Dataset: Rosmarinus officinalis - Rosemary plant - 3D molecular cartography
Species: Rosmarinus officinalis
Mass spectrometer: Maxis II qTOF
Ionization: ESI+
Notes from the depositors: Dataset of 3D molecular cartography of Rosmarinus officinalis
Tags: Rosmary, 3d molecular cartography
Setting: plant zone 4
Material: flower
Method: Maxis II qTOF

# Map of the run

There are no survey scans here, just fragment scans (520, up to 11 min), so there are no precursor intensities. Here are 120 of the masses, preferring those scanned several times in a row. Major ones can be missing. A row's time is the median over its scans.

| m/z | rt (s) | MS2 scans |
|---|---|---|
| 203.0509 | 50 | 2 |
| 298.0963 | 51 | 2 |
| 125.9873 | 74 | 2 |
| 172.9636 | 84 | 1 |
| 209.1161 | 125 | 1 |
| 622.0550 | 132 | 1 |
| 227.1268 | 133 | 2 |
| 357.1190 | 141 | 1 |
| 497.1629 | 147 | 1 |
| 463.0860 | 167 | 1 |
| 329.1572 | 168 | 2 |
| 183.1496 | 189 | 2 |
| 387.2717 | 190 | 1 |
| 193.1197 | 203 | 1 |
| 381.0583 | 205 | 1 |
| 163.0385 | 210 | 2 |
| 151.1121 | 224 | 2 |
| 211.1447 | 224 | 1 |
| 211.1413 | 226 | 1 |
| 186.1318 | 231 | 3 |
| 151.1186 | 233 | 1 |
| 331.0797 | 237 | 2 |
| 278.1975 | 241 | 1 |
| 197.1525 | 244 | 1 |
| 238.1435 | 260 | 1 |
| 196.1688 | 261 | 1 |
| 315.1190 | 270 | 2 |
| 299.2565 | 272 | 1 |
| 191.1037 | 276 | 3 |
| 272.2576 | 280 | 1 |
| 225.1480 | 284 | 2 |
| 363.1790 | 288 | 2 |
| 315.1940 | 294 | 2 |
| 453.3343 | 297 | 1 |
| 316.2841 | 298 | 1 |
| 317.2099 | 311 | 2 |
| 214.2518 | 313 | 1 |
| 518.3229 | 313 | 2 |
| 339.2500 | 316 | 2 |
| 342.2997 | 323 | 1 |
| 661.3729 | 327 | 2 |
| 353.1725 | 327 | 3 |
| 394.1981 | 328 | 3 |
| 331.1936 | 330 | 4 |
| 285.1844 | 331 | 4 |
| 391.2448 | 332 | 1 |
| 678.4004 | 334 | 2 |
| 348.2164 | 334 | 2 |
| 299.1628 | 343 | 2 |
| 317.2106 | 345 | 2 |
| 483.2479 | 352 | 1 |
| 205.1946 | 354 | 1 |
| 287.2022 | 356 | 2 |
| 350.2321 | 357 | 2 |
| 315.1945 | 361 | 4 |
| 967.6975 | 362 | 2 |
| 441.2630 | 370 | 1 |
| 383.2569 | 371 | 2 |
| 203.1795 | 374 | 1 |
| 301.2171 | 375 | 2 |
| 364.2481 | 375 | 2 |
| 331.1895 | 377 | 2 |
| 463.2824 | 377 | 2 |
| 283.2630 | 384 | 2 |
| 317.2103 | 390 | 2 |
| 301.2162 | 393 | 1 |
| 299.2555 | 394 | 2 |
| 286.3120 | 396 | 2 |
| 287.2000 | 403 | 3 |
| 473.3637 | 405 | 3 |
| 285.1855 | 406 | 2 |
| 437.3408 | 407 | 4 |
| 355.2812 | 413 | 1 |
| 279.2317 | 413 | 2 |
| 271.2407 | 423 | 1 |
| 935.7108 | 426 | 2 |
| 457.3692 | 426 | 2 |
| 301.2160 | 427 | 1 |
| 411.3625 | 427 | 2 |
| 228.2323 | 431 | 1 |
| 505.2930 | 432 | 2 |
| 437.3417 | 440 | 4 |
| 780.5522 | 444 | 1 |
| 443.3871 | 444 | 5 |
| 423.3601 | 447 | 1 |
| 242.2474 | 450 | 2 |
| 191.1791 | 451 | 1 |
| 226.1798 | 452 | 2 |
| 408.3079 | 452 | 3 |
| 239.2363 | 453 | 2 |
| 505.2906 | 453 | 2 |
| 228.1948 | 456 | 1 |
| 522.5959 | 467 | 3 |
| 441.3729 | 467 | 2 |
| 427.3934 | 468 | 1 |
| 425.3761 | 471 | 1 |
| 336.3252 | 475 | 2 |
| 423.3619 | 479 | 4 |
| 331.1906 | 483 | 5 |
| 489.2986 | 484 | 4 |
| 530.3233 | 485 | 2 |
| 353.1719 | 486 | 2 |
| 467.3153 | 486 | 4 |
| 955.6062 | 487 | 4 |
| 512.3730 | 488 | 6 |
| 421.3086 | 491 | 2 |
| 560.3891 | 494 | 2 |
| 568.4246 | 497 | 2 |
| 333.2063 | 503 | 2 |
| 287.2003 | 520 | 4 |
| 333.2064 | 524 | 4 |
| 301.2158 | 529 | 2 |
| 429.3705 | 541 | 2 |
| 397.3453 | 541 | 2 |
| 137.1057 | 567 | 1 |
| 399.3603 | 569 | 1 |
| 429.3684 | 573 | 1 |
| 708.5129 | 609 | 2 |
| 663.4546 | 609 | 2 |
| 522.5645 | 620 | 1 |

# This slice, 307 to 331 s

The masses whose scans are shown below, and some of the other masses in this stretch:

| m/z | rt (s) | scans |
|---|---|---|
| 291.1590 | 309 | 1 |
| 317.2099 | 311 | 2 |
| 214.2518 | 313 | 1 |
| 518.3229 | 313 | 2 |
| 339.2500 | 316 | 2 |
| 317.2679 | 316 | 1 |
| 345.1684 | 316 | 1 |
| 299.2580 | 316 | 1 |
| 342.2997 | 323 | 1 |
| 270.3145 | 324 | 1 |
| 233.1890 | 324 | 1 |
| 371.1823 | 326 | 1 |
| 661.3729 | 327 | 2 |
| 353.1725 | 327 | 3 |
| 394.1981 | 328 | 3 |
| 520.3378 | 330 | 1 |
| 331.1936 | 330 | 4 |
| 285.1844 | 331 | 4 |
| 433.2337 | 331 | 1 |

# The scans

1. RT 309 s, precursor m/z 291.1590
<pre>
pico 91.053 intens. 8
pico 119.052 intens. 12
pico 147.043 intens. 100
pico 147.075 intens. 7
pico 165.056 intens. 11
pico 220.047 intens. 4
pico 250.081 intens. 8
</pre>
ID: Ion C17H23O4+, likely [M+H]+ of C17H22O4; structure open. Class: Cinnamic acids and derivatives.
Annotated peaks: 91.053: C7H7+; 147.043: C9H7O2+; 165.056: C9H9O3+

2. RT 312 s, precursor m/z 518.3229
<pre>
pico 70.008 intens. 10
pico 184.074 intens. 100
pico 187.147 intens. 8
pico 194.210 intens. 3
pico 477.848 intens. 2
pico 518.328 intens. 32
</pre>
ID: Probably LPC 18:3, C26H48NO7P, as [M+H]+.
Annotated peaks: 187.147: C14H19+; 518.328: C26H49NO7P+ precursor

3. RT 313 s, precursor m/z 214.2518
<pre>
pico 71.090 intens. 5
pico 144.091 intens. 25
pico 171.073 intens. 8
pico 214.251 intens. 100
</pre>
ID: Ion formula probably C14H32N+.

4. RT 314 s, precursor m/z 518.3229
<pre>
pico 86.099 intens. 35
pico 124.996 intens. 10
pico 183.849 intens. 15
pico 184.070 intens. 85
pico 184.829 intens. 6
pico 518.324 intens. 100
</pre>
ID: Ion formula probably C26H49NO7P+. A better scan would help confirm this.

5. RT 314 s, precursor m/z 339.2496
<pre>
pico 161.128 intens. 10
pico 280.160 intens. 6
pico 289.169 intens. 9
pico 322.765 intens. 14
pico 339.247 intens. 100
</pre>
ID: Ion formula probably C18H36NaO4+. This ion alone may not settle the call.

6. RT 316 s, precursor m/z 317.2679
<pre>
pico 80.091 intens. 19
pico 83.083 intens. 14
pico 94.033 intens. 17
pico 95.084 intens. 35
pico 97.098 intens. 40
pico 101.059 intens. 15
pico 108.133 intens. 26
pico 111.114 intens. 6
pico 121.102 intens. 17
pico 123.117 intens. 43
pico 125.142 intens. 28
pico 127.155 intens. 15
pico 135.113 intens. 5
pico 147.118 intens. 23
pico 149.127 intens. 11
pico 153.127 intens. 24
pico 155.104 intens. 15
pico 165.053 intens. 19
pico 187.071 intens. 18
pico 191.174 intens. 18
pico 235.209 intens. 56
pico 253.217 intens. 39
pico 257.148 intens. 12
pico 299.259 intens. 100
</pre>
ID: Ion C18H37O4+, likely [M+H]+ of C18H36O4; structure open.

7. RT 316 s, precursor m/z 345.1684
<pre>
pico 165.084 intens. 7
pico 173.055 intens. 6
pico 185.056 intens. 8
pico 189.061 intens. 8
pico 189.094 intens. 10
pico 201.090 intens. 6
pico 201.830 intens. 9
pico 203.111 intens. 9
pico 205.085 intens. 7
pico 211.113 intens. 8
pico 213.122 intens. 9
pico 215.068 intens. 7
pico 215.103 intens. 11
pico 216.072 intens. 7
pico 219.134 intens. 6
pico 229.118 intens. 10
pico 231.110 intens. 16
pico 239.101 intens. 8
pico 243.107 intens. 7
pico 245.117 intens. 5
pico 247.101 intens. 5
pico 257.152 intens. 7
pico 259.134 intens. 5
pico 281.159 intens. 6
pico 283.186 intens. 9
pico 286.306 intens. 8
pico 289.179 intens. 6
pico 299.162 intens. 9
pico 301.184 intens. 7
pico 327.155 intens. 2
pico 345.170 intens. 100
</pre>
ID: The ion is C20H25O5+. A better scan would help confirm this.

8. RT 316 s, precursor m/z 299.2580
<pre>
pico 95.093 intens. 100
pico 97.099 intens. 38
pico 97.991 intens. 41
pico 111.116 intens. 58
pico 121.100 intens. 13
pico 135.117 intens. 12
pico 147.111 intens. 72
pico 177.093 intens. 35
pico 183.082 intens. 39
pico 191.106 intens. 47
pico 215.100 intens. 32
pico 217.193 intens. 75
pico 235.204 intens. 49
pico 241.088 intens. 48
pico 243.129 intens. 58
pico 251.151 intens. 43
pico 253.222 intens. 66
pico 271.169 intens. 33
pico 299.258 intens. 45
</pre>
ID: Ion formula probably C18H35O3+.

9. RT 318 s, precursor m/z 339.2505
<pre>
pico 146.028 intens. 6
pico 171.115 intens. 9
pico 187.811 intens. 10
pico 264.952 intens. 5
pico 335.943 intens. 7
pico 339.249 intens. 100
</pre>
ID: Comes out with scan 6, and the two masses fit one molecule, C18H36O4, as [M+H]+ there and [M+Na]+ here. So this ion is probably C18H36NaO4+.

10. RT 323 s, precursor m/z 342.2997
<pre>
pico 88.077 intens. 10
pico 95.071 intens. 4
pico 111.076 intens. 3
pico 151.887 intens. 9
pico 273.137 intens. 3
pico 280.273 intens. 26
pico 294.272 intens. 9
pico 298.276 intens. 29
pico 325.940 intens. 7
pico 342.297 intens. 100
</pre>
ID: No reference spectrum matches. Ranked ion formulas (unconfirmed): C20H40NO3+ 0.63. If right, neutral C20H39NO3, [M+H]+. Under C20H40NO3+: fragment formulas: 298.276 C18H36NO2+, 88.077 C4H10NO+.

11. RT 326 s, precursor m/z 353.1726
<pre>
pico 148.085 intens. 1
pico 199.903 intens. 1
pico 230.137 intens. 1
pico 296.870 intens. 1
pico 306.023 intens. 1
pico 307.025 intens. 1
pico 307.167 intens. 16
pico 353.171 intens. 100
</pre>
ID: Ion formula probably C20H26NaO4+.
Annotated peaks: 307.167: C19H24NaO2+; 353.171: C20H26NaO4+ precursor

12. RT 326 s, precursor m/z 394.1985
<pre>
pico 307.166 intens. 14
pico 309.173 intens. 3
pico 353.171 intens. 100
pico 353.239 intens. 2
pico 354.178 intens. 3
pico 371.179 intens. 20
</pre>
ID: Ion formula probably C22H29NNaO4+. This ion alone may not settle the call.

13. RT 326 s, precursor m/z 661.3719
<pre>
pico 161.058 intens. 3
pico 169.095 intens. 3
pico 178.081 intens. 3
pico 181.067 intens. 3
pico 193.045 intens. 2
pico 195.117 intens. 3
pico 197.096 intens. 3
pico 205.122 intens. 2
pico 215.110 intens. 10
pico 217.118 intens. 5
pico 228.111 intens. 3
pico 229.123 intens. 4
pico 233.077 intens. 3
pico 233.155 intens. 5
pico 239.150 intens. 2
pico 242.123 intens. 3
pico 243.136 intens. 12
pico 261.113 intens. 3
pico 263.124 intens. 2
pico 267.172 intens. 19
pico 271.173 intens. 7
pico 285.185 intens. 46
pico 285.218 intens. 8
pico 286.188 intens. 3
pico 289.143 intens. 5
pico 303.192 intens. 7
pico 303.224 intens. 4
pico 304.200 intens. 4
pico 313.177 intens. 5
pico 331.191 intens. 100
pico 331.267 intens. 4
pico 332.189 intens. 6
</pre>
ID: The ion is C40H53O8+. Class: Prenol lipids.
Annotated peaks: 229.123: C15H17O2+; 233.155: C15H21O2+; 243.136: C16H19O2+; 267.172: C19H23O+; 285.185: C19H25O2+; 285.218: C20H29O+; 289.143: C17H21O4+; 313.177: C20H25O3+; 331.191: C20H27O4+

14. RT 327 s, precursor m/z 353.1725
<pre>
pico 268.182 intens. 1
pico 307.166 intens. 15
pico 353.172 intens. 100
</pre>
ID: Ion formula probably C20H26NaO4+. A better scan would help confirm this.
Annotated peaks: 307.166: C19H24NaO2+; 353.172: C20H26NaO4+ precursor

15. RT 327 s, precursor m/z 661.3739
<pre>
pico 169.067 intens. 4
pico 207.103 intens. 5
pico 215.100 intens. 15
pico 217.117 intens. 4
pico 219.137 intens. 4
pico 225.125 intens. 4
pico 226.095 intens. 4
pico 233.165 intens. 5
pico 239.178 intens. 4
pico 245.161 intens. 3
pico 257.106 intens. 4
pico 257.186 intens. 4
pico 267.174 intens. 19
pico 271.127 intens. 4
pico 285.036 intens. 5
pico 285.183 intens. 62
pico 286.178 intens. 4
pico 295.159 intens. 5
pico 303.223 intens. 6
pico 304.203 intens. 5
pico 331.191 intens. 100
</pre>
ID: The ion is C40H53O8+.
Annotated peaks: 207.103: C12H15O3+; 219.137: C14H19O2+; 225.125: C16H17O+; 267.174: C19H23O+; 285.183: C19H25O2+; 331.191: C20H27O4+

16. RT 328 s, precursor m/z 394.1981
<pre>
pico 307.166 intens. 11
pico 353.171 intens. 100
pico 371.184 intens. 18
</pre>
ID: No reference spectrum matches. Ranked ion formulas (unconfirmed): C19H28N3O6+ 0.10.

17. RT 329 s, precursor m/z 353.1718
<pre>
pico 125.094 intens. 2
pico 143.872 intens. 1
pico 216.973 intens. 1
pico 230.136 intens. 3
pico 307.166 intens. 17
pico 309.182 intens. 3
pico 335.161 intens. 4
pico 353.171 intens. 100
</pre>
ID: Ion formula probably C20H26NaO4+. A better scan would help confirm this.
Annotated peaks: 125.094: C6H14NaO+; 307.166: C19H24NaO2+; 309.182: C19H26NaO2+; 335.161: C20H24NaO3+; 353.171: C20H26NaO4+ precursor

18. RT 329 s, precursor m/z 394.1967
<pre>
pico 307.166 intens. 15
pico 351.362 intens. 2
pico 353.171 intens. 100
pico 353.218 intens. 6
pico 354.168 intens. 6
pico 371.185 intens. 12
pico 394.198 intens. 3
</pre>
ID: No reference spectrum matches. Ranked ion formulas (unconfirmed): C19H28N3O6+ 0.11.

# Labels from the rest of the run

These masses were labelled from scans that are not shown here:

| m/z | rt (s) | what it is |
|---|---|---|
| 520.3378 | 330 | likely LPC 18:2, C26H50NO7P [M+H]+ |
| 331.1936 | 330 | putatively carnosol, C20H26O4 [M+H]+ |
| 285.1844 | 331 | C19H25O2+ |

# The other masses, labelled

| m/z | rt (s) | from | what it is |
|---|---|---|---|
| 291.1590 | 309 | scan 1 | probably C17H22O4 [M+H]+ |
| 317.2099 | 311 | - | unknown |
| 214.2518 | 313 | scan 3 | tentatively C14H32N+ |
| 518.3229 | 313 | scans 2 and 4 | likely LPC 18:3, C26H48NO7P [M+H]+ |
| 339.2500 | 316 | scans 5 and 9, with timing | probably [M+Na]+ of the molecule that gives 317.2679 (C18H36O4) |
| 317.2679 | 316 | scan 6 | probably C18H36O4 [M+H]+ |
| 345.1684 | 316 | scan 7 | probably C20H25O5+ |
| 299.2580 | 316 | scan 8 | tentatively C18H35O3+ |
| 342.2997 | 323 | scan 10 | unknown |
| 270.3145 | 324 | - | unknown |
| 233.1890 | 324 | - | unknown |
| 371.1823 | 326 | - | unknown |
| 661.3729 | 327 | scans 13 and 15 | C40H53O8+ |
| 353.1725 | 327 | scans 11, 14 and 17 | tentatively C20H26NaO4+ |
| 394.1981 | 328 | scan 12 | tentatively C22H29NNaO4+ |
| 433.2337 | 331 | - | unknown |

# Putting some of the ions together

- At 316 s, 2 masses probably come from one molecule, C18H36O4: 317.2679 [M+H]+ and 339.2500 [M+Na]+.